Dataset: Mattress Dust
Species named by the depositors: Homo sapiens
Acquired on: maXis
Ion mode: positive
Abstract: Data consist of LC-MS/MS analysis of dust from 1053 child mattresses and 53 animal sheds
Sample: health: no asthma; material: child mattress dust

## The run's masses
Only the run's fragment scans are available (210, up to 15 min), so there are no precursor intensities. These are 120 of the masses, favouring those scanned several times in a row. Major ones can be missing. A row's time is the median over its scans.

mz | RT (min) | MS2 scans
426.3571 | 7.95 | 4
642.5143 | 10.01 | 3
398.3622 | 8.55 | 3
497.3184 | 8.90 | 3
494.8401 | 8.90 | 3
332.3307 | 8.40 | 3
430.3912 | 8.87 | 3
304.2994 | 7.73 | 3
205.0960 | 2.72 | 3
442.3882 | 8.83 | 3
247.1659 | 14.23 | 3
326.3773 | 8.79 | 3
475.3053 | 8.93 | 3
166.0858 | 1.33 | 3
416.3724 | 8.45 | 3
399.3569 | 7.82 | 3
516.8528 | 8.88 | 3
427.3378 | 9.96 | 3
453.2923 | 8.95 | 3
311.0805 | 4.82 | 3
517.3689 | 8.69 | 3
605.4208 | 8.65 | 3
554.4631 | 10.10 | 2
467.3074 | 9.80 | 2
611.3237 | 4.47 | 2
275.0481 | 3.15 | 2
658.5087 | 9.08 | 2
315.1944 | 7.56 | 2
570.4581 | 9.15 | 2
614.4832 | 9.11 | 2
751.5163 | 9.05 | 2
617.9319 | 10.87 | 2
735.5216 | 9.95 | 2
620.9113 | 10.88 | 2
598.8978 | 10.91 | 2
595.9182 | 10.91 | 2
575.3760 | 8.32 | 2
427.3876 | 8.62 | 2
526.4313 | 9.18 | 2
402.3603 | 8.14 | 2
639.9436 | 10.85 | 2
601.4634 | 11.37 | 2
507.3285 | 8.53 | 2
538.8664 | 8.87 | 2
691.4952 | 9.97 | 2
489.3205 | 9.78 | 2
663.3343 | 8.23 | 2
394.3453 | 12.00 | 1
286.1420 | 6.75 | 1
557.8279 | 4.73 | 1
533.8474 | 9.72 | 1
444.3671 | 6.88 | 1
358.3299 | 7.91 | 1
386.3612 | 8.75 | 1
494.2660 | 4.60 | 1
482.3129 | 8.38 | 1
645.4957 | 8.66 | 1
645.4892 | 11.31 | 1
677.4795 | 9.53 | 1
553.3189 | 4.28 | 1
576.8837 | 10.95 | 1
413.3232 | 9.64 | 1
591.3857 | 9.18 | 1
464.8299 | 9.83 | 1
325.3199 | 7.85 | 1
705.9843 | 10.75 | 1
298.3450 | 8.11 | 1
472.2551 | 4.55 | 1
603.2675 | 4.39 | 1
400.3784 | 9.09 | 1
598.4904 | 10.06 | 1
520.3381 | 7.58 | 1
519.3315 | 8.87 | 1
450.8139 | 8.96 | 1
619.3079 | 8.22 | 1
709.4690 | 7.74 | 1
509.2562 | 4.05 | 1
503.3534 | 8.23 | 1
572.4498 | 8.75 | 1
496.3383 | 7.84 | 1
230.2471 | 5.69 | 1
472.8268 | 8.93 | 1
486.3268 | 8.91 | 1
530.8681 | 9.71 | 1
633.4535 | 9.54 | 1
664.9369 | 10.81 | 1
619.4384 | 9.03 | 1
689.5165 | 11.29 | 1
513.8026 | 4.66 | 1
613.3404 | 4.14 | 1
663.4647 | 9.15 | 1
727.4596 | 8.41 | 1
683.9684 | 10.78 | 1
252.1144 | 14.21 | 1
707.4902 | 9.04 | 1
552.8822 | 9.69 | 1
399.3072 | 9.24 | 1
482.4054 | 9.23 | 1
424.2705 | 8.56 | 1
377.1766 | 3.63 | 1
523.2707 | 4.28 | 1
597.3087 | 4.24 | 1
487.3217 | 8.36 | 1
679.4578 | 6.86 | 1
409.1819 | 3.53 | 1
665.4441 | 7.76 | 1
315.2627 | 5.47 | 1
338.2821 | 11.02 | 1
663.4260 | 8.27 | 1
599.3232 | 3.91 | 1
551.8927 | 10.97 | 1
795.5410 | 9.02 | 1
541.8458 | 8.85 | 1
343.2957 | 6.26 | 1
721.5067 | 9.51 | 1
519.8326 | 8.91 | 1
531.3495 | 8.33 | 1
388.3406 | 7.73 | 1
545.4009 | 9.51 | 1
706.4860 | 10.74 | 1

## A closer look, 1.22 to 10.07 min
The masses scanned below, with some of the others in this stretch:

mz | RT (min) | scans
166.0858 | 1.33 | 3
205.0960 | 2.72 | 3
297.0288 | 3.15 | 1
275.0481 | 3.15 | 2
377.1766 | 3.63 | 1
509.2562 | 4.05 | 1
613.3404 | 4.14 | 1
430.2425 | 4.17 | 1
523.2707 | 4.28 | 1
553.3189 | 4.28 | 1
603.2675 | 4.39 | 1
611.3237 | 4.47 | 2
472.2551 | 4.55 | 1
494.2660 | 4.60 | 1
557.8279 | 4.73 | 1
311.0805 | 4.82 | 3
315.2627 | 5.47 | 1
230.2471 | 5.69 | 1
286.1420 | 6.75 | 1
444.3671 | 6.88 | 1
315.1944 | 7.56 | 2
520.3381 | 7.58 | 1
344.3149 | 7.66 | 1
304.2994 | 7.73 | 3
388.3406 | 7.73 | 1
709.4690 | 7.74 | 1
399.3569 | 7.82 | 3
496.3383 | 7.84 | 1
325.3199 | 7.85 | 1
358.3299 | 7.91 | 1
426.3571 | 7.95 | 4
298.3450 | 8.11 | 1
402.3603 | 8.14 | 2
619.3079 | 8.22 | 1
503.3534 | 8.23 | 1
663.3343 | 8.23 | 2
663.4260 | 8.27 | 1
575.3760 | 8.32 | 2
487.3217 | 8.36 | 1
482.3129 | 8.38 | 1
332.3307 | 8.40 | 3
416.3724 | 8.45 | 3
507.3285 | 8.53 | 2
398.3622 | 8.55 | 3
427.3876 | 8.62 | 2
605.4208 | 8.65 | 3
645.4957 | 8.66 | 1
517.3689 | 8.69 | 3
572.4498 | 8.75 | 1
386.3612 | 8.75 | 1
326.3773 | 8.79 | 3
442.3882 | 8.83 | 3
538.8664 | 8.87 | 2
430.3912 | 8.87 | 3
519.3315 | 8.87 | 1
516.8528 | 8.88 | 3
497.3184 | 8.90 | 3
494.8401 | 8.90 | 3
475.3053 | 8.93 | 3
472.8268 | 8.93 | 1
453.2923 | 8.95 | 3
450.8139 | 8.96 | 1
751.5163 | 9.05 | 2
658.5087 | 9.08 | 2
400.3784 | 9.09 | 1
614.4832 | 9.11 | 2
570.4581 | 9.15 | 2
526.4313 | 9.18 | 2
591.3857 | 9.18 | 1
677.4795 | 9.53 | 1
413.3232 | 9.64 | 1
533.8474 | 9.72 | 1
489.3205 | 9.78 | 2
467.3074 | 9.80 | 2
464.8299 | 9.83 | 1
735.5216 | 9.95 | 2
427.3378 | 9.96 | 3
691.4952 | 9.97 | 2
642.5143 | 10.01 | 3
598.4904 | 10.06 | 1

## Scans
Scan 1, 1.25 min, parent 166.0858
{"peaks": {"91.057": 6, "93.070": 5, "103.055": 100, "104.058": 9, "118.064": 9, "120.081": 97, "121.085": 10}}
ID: Best structure, with high confidence: Phenylalanine, NC(Cc1ccccc1)C(=O)O (C9H11NO2, [M+H]+).
Structure candidates for C9H11NO2 [M+H]+, most likely first:
Phenylalanine, NC(Cc1ccccc1)C(=O)O 93%
something else 7%
Fragment ions:
93.070 C7H9+ from *Cc1ccccc1
103.055 C8H7+ (loss of CH5NO2)
118.064 C8H8N+ (loss of CH4O2)
120.081 C8H10N+ phenylalanine immonium

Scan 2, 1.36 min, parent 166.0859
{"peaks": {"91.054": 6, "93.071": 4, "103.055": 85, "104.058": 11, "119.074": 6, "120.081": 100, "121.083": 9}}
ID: Level 2: Phenylalanine | C9H11NO2 | [M+H]+ | NC(Cc1ccccc1)C(=O)O.
Fragment ions:
91.054 C7H7+ benzyl/tropylium
93.071 C7H9+ from *Cc1ccccc1
103.055 C8H7+ (loss of CH5NO2)
120.081 C8H10N+ phenylalanine immonium

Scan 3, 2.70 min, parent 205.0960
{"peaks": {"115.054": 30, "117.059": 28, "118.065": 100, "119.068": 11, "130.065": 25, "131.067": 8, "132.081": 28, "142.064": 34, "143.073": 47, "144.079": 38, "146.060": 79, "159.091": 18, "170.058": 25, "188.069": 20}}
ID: Tryptophan, C11H12N2O2, [M+H]+, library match (level 2). SMILES NC(Cc1c[nH]c2ccccc12)C(=O)O.
Fragment ions:
115.054 C9H7+ (loss of C2H6N2O2)
118.065 C8H8N+ from *c1c[nH]c2ccccc12
130.065 C9H8N+ indolylmethyl (quinolinium)
132.081 C9H10N+ from *Cc1c[nH]c2ccccc12
142.064 C10H8N+ (loss of CH5NO2)
146.060 C9H8NO+ (loss of C2H5NO)
159.091 C10H11N2+ tryptophan immonium
188.069 C11H10NO2+ (loss of NH3)

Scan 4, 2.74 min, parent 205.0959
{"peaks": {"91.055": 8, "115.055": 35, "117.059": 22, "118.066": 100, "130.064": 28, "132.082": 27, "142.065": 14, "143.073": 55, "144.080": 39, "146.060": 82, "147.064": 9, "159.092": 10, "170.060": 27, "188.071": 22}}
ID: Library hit: Tryptophan; C11H12N2O2; [M+H]+; O=C(O)C(N)Cc1c[nH]c2ccccc12.
Fragment ions:
91.055 C7H7+ (loss of C4H6N2O2)
115.055 C9H7+ (loss of C2H6N2O2)
118.066 C8H8N+ from *c1c[nH]c2ccccc12
130.064 C9H8N+ indolylmethyl (quinolinium)
132.082 C9H10N+ from *Cc1c[nH]c2ccccc12
142.065 C10H8N+ (loss of CH5NO2)
144.080 C10H10N+ (loss of CH3NO2)
146.060 C9H8NO+ (loss of C2H5NO)
159.092 C10H11N2+ tryptophan immonium
170.060 C11H8NO+ (loss of H2O + NH3)
188.071 C11H10NO2+ (loss of NH3)

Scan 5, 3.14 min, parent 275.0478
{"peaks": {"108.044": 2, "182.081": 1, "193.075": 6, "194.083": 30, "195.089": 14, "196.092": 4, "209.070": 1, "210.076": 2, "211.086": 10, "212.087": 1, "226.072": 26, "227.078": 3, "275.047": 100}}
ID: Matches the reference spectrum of Ensulizole. Formula C13H10N2O3S, ion [M+H]+, structure OS(=O)(=O)c1ccc2[nH]c(-c3ccccc3)nc2c1.
Fragment ions:
108.044 C6H6NO+ (loss of C7H5NO2S)
193.075 C13H9N2+ from *c1ccc2[nH]c(-c3ccccc3)nc2c1
211.086 C13H11N2O+ (loss of O2S)
275.047 C13H11N2O3S+ precursor

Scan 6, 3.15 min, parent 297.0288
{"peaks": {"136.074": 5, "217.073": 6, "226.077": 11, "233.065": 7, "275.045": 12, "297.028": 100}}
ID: Comes out with scan 5, and together they fit one molecule, C13H10N2O3S, as [M+H]+ there and [M+Na]+ here. So this ion is probably C13H10N2NaO3S+.

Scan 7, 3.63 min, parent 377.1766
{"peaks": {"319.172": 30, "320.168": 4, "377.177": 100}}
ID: Tentative composition C15H30NaO9+. Class: Carboxylic acids and derivatives.

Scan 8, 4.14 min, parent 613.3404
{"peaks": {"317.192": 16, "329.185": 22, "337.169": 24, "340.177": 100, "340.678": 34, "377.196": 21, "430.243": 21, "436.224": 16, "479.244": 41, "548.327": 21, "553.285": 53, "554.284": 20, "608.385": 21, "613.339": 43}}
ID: Tentative composition C26H54NaO14+. Another ion of the same compound would help confirm this.

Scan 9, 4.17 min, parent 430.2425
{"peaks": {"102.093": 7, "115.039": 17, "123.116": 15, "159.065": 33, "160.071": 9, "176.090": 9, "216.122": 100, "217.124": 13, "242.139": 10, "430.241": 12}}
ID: [M+H]+ of C21H35NO8, probably COC(=O)CCC(=O)OCCN1C(C)(C)CC(OC(=O)CCC(=O)OC)CC1(C)C.
Structure candidates for C21H35NO8 [M+H]+, most likely first:
COC(=O)CCC(=O)OCCN1C(C)(C)CC(OC(=O)CCC(=O)OC)CC1(C)C 78%
something else 22%
Fragment ions:
102.093 C5H12NO+
115.039 C5H7O3+ from *C(=O)CCC(=O)OC
123.116 C9H15+
159.065 C7H11O4+ from *CCOC(=O)CCC(=O)OC
216.122 C10H18NO4+
242.139 C12H20NO4+ (loss of C9H16O4)
430.241 C21H36NO8+ precursor

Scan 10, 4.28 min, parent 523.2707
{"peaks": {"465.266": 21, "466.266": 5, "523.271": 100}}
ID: Tentative composition C22H44NaO12+.

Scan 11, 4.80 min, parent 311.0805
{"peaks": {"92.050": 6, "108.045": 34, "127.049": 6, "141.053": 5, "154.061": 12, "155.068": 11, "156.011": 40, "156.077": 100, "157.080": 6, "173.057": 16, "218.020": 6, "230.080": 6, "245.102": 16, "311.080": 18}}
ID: [M+H]+ of C12H14N4O4S, probably Sulfadimethoxine, COc1cc(NS(=O)(=O)c2ccc(N)cc2)nc(OC)n1.
Structure candidates for C12H14N4O4S [M+H]+, most likely first:
Sulfadimethoxine, COc1cc(NS(=O)(=O)c2ccc(N)cc2)nc(OC)n1 78%
sulphamoprine, COc1cc(OC)nc(NS(=O)(=O)c2ccc(N)cc2)n1 9%
Sulfadoxine, COc1ncnc(NS(=O)(=O)c2ccc(N)cc2)c1OC 5%
something else 8%
Fragment ions:
92.050 C6H6N+ from *c1ccc(N)cc1
108.045 C6H6NO+
127.049 C5H7N2O2+ (loss of C7H8N2O2S)
154.061 C6H8N3O2+ from *Nc1cc(OC)nc(OC)n1
156.011 C6H6NO2S+ from *S(=O)(=O)c1ccc(N)cc1
156.077 C6H10N3O2+ from *Nc1cc(OC)nc(OC)n1
173.057 C6H9N2O4+ (loss of C6H6N2S)
245.102 C12H13N4O2+ (loss of H2O2S)
311.080 C12H15N4O4S+ precursor

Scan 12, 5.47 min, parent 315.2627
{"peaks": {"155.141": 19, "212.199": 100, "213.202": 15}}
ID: [M+H]+ of C17H34N2O3; best candidate, uncertain: 2-[3-(decanoylamino)propyl-dimethylazaniumyl]acetate, CCCCCCCCCC(=O)NCCC[N+](C)(C)CC(=O)[O-].
Structure candidates for C17H34N2O3 [M+H]+, most likely first:
2-[3-(decanoylamino)propyl-dimethylazaniumyl]acetate, CCCCCCCCCC(=O)NCCC[N+](C)(C)CC(=O)[O-] 54%
something else 46%
Fragment ions:
155.141 C10H19O+ (loss of C7H16N2O2)
212.199 C13H26NO+ (loss of C4H9NO2)

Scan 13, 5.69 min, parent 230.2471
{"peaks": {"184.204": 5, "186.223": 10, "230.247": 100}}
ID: Composition C14H32NO+; not identified further.
Fragment ions:
184.204 C12H26N+ (loss of C2H6O)
186.223 C12H28N+ (loss of C2H4O)
230.247 C14H32NO+ precursor

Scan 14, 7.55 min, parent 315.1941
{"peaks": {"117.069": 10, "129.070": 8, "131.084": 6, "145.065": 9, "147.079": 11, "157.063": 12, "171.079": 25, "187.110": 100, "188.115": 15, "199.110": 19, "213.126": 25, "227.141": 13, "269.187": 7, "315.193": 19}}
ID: C20H26O3, seen as [M+H]+. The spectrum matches 1,4a-dimethyl-9-oxo-7-propan-2-yl-3,4,10,10a-tetrahydro-2H-phenanthrene-1-carboxylic acid, CC(C)c1ccc2c(c1)C(=O)CC1C(C)(C(=O)O)CCCC21C (MSI level 2).
Fragment ions:
117.069 C9H9+ (loss of C11H18O3)
129.070 C10H9+ (loss of C10H18O3)
131.084 C10H11+ (loss of C10H16O3)
145.065 C10H9O+ (loss of C10H18O2)
147.079 C10H11O+ (loss of C10H16O2)
157.063 C11H9O+ (loss of C9H18O2)
171.079 C12H11O+ (loss of C8H16O2)
187.110 C13H15O+ (loss of C7H12O2)
199.110 C14H15O+ (loss of C6H12O2)
213.126 C15H17O+ (loss of C5H10O2)
227.141 C16H19O+ (loss of C4H8O2)
269.187 C19H25O+ (loss of CH2O2)
315.193 C20H27O3+ precursor

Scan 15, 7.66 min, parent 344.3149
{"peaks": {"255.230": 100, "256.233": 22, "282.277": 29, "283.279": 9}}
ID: Tentative composition C20H42NO3+.
Fragment ions:
255.230 C16H31O2+ (loss of C4H11NO)
282.277 C18H36NO+ (loss of C2H6O2)

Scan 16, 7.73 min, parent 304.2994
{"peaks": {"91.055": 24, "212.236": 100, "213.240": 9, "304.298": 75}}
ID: [M]+ of C21H38N: Benzododecinium, CCCCCCCCCCCC[N+](C)(C)Cc1ccccc1, or an isomer much like it.
Fragment ions:
91.055 C7H7+
212.236 C14H30N+ (loss of C7H8)
304.298 C21H38N+ precursor

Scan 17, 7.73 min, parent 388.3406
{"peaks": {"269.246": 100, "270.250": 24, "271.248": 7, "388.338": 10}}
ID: C22H46NO4+; most likely C22H46NO4 as [M]+. No structure assigned.
Structure candidates for C22H46NO4 [M]+, most likely first:
CCCCCCCCCCCCCCC(=O)OCC[N+](C)(CCO)CCO (in silico) 14%
CCCCCCCCCCCCCC(=O)OCCC[N+](C)(CCO)CCO (in silico) 3%
something else 83%
Fragment ions:
269.246 C17H33O2+ (loss of C5H13NO2)
388.338 C22H46NO4+ precursor

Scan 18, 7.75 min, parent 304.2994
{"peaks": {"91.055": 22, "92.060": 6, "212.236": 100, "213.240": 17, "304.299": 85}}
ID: [M]+ of C21H38N: Benzododecinium, CCCCCCCCCCCC[N+](C)(C)Cc1ccccc1, or an isomer much like it.
Fragment ions:
91.055 C7H7+
212.236 C14H30N+ (loss of C7H8)
304.299 C21H38N+ precursor

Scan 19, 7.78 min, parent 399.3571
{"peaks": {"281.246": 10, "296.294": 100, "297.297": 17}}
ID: [M+H]+ of C23H46N2O3; probably pendecamaine, CCCCCCCCCCCCCCCC(=O)NCCC[N+](C)(C)CC(=O)[O-] or a near isomer. Class: Carboxylic acids and derivatives.
Fragment ions:
281.246 C18H33O2+ (loss of C5H14N2O)
296.294 C19H38NO+ (loss of C4H9NO2)

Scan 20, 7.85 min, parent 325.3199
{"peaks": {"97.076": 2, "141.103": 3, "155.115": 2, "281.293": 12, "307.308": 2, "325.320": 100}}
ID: C20H41N2O+; most likely C20H40N2O as [M+H]+. No structure assigned.
Structure candidates for C20H40N2O [M+H]+, most likely first:
2-(2-pentadecyl-4,5-dihydroimidazol-1-yl)ethanol, CCCCCCCCCCCCCCCC1=NCCN1CCO 20%
something else 80%
Fragment ions:
97.076 C5H9N2+
141.103 C7H13N2O+ (loss of C13H28)
281.293 C18H37N2+ (loss of C2H4O)
307.308 C20H39N2+ (loss of H2O)
325.320 C20H41N2O+ precursor

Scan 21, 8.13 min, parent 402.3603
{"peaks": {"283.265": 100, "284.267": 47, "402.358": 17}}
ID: Tentative composition C23H48NO4+.
Structure candidates for C23H48NO4 [M]+, most likely first:
2-hexadecanoyloxyethyl-bis(2-hydroxyethyl)-methylazanium, CCCCCCCCCCCCCCCC(=O)OCC[N+](C)(CCO)CCO 47%
something else 53%
Fragment ions:
283.265 C18H35O2+ (loss of C5H13NO2)
402.358 C23H48NO4+ precursor

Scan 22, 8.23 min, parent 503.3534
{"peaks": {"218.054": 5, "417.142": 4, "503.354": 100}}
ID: Tentative composition C27H51O8+. Another ion of the same compound would help confirm this.

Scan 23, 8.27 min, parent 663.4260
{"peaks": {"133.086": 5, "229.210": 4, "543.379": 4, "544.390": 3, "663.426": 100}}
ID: [M+Na]+ of C32H64O12; a weak lead is CCCCCCCCCCCC(=O)OCCOCCOCCOCCOCCOCCOCCOCCOCCOCCO or something close to it. A better scan would help confirm this.
Fragment ions:
133.086 C6H13O3+
543.379 C26H55O11+ (loss of C6H9NaO)
663.426 C32H64NaO12+ precursor

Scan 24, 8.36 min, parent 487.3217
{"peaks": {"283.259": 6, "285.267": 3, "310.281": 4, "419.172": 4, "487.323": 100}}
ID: Tentative composition C24H48NaO8+. A better scan would help confirm this.

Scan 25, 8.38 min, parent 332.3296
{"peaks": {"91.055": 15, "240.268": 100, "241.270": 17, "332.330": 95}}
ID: [M]+ of C23H42N; a weak lead is dodecyl-[(4-ethylphenyl)methyl]-dimethylazanium, CCCCCCCCCCCC[N+](C)(C)Cc1ccc(CC)cc1 or something close to it. A better scan would help confirm this.
Fragment ions:
91.055 C7H7+
240.268 C16H34N+ (loss of C7H8)
332.330 C23H42N+ precursor

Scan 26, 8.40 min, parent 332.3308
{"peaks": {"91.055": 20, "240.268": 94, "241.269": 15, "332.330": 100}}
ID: [M]+ of C23H42N: Benzyl-dimethyl-tetradecylammonium, CCCCCCCCCCCCCC[N+](C)(C)Cc1ccccc1, or an isomer much like it.
Fragment ions:
91.055 C7H7+
240.268 C16H34N+ (loss of C7H8)
332.330 C23H42N+ precursor

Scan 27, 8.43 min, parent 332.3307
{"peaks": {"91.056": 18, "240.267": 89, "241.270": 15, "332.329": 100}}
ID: [M]+ of C23H42N: Benzyl-dimethyl-tetradecylammonium, CCCCCCCCCCCCCC[N+](C)(C)Cc1ccccc1, or an isomer much like it.
Fragment ions:
91.056 C7H7+
240.267 C16H34N+ (loss of C7H8)
332.329 C23H42N+ precursor

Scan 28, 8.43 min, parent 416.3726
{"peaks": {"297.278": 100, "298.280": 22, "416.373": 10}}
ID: Tentative composition C24H50NO4+.
Structure candidates for C24H50NO4 [M]+, most likely first:
CCCCCCCCCCCCCCCCC(=O)OCC[N+](C)(CCO)CCO (in silico) 11%
something else 89%
Fragment ions:
297.278 C19H37O2+ (loss of C5H13NO2)
416.373 C24H50NO4+ precursor

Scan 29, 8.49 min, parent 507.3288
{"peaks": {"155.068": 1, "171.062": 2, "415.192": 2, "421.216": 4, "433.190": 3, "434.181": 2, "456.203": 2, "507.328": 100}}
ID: Tentative composition C29H47O7+.

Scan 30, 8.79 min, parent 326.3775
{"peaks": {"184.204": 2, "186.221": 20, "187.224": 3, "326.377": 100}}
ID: [M]+ of C22H48N: Didecyl-dimethylammonium, CCCCCCCCCC[N+](C)(C)CCCCCCCCCC, or an isomer much like it.
Fragment ions:
184.204 C12H26N+ (loss of C10H22)
186.221 C12H28N+ (loss of C10H20)
326.377 C22H48N+ precursor

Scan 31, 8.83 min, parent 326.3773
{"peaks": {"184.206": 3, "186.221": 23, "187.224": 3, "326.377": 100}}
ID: [M]+ of C22H48N: Didecyl-dimethylammonium, CCCCCCCCCC[N+](C)(C)CCCCCCCCCC, or an isomer much like it.
Fragment ions:
184.206 C12H26N+ (loss of C10H22)
186.221 C12H28N+ (loss of C10H20)
326.377 C22H48N+ precursor

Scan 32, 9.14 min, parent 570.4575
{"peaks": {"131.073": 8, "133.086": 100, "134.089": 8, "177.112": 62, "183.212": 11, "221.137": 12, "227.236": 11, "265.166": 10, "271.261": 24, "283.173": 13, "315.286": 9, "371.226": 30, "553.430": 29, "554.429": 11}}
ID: C29H64NO9+; most likely C29H60O9 as [M+NH4]+. No structure assigned. Class: Organooxygen compounds.
Structure candidates for C29H60O9 [M+NH4]+, most likely first:
CCCCCCCCCCCCCOCCOCCOCCOCCOCCOCCOCCOCCO 28%
CC(C)CCCCCCCCCCOCCOCCOCCOCCOCCOCCOCCOCCO 10%
something else 62%
Fragment ions:
133.086 C6H13O3+
177.112 C8H17O4+
183.212 C13H27+
221.137 C10H21O5+
227.236 C15H31O+
265.166 C12H25O6+
271.261 C17H35O2+
283.173 C12H27O7+
371.226 C16H35O9+ (loss of C13H29N)
553.430 C29H61O9+ (loss of NH3)
554.429 C28H60NO9+ (loss of CH4)

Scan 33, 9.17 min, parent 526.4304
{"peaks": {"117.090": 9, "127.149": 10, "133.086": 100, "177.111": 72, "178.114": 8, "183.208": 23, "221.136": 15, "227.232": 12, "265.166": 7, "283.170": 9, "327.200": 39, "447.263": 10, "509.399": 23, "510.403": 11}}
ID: C27H60NO8+; most likely C27H56O8 as [M+NH4]+. No structure assigned.
Structure candidates for C27H56O8 [M+NH4]+, most likely first:
CCCCCCCCCCCCCOCCOCCOCCOCCOCCOCCOCCO 23%
CC(C)CCCCCCCCCCOCCOCCOCCOCCOCCOCCOCCO 15%
something else 62%
Fragment ions:
117.090 C6H13O2+
127.149 C9H19+
265.166 C12H25O6+
327.200 C14H31O8+ (loss of C13H29N)
509.399 C27H57O8+ (loss of NH3)

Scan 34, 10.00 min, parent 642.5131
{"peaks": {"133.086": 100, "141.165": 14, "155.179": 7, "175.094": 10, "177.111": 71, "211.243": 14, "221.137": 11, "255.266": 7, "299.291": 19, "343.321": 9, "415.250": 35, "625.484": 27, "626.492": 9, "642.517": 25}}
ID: C33H72NO10+; most likely C33H68O10 as [M+NH4]+. No structure assigned.
Structure candidates for C33H68O10 [M+NH4]+, most likely first:
CCCCCCCCCCCCCCCOCCOCCOCCOCCOCCOCCOCCOCCOCCO 45%
something else 55%
Fragment ions:
133.086 C6H13O3+
141.165 C10H21+
155.179 C11H23+
177.111 C8H17O4+
211.243 C15H31+
221.137 C10H21O5+
255.266 C17H35O+
299.291 C19H39O2+
343.321 C21H43O3+
415.250 C18H39O10+
625.484 C33H69O10+ (loss of NH3)
642.517 C33H72NO10+ precursor

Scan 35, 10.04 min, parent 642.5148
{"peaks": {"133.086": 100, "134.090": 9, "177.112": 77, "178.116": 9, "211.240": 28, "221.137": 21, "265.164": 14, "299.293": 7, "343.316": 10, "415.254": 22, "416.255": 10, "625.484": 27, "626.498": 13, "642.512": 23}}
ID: C33H72NO10+; most likely C33H68O10 as [M+NH4]+. No structure assigned.
Structure candidates for C33H68O10 [M+NH4]+, most likely first:
CCCCCCCCCCCCCCCOCCOCCOCCOCCOCCOCCOCCOCCOCCO 45%
something else 55%
Fragment ions:
133.086 C6H13O3+
177.112 C8H17O4+
211.240 C15H31+
221.137 C10H21O5+
265.164 C12H25O6+
299.293 C19H39O2+
415.254 C18H39O10+
625.484 C33H69O10+ (loss of NH3)
642.512 C33H72NO10+ precursor

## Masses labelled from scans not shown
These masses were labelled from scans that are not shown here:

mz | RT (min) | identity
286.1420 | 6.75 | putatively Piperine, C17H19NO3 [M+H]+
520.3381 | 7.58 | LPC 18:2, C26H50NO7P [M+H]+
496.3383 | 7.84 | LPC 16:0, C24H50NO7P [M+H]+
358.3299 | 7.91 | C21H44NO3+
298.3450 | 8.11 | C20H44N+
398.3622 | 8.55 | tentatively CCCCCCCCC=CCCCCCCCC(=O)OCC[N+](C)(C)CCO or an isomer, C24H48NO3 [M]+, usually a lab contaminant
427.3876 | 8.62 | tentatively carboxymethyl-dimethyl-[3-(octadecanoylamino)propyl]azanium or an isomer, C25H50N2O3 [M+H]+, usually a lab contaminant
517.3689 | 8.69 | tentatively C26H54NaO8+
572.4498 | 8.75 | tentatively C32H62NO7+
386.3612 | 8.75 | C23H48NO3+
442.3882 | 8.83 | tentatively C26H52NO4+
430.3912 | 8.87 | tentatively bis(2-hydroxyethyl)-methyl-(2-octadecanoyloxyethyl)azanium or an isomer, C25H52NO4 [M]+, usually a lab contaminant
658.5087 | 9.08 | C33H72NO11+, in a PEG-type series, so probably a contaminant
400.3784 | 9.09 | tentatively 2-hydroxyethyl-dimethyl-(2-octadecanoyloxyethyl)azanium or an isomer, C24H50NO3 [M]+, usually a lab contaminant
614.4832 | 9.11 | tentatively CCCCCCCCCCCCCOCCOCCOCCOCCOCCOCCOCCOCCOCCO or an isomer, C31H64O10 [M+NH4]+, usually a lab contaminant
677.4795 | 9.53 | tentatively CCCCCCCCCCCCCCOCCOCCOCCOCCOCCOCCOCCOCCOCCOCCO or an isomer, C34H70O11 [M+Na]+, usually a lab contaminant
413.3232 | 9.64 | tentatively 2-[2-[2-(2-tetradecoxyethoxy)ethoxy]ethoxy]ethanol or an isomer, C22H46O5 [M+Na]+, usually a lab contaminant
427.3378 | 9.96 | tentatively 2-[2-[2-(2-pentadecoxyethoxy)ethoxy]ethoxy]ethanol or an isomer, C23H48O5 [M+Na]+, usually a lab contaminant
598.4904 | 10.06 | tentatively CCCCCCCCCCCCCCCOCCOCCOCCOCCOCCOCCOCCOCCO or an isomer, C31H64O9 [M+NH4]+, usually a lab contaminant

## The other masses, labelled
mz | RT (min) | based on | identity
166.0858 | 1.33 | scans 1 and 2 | Phenylalanine, C9H11NO2 [M+H]+
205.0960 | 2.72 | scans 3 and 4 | putatively Tryptophan, C11H12N2O2 [M+H]+
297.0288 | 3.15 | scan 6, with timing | probably [M+Na]+ of the molecule that gives 275.0481 (putatively Ensulizole), usually a lab contaminant
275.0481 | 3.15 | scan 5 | putatively Ensulizole, C13H10N2O3S [M+H]+, usually a lab contaminant
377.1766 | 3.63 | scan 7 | tentatively C15H30NaO9+
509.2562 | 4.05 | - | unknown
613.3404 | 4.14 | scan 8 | tentatively C26H54NaO14+
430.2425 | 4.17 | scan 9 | likely COC(=O)CCC(=O)OCCN1C(C)(C)CC(OC(=O)CCC(=O)OC)CC1(C)C, C21H35NO8 [M+H]+, usually a lab contaminant
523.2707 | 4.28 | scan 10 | tentatively C22H44NaO12+
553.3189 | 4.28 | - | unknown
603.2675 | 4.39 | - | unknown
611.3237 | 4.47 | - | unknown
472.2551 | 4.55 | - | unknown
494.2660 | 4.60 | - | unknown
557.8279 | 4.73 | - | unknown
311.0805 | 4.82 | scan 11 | likely Sulfadimethoxine, C12H14N4O4S [M+H]+, often an added standard
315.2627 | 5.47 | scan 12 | tentatively 2-[3-(decanoylamino)propyl-dimethylazaniumyl]acetate, C17H34N2O3 [M+H]+, usually a lab contaminant
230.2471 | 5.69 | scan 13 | C14H32NO+
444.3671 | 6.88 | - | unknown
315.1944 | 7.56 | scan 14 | putatively 1,4a-dimethyl-9-oxo-7-propan-2-yl-3,4,10,10a-tetrahydro-2H-phenanthrene-1-carboxylic acid, C20H26O3 [M+H]+
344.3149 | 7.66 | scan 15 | tentatively C20H42NO3+
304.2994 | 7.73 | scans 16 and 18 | Benzododecinium or an isomer, C21H38N [M]+, usually a lab contaminant
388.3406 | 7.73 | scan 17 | probably C22H46NO4 [M]+
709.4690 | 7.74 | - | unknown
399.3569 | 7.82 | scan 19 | likely pendecamaine or an isomer, C23H46N2O3 [M+H]+, usually a lab contaminant
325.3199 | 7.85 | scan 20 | probably C20H40N2O [M+H]+
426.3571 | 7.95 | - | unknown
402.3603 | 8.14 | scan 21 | tentatively C23H48NO4+
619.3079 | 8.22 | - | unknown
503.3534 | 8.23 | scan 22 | tentatively C27H51O8+
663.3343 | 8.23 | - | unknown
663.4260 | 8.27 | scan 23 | tentatively CCCCCCCCCCCC(=O)OCCOCCOCCOCCOCCOCCOCCOCCOCCOCCO or an isomer, C32H64O12 [M+Na]+, usually a lab contaminant
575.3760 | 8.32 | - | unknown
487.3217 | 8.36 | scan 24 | tentatively C24H48NaO8+
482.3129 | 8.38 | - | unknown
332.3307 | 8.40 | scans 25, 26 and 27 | Benzyl-dimethyl-tetradecylammonium or an isomer, C23H42N [M]+, usually a lab contaminant
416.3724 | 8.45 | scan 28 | tentatively C24H50NO4+
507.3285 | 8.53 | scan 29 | tentatively C29H47O7+
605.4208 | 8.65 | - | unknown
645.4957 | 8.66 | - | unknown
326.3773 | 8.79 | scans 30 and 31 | Didecyl-dimethylammonium or an isomer, C22H48N [M]+, usually a lab contaminant
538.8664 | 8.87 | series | probably an ethoxylated polymer, one of a series with steps of C2H4O
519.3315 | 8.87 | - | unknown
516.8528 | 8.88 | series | probably an ethoxylated polymer, one of a series with steps of C2H4O
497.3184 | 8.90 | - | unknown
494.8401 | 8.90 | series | probably an ethoxylated polymer, one of a series with steps of C2H4O
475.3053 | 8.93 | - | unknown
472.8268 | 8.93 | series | probably an ethoxylated polymer, one of a series with steps of C2H4O
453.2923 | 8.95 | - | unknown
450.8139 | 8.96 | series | probably an ethoxylated polymer, one of a series with steps of C2H4O
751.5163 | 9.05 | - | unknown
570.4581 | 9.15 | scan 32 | probably C29H60O9 [M+NH4]+, in a PEG-type series, so probably a contaminant
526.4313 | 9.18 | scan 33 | probably C27H56O8 [M+NH4]+, in a PEG-type series, so probably a contaminant
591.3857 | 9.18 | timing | probably [M+K]+ of the molecule that gives 570.4581 (C29H60O9), in a PEG-type series, so probably a contaminant
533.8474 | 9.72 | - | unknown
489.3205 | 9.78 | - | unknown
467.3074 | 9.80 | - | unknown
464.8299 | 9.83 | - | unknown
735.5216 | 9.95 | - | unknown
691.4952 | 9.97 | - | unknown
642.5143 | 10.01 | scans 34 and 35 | probably C33H68O10 [M+NH4]+

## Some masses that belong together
- At 3.15 min, 2 masses probably come from one molecule, putatively Ensulizole (C13H10N2O3S), usually a lab contaminant: 275.0481 [M+H]+ and 297.0288 [M+Na]+.
- At 9.15 min, 2 masses probably come from one molecule, C29H60O9, in a PEG-type series, so probably a contaminant: 570.4581 [M+NH4]+ and 591.3857 [M+K]+.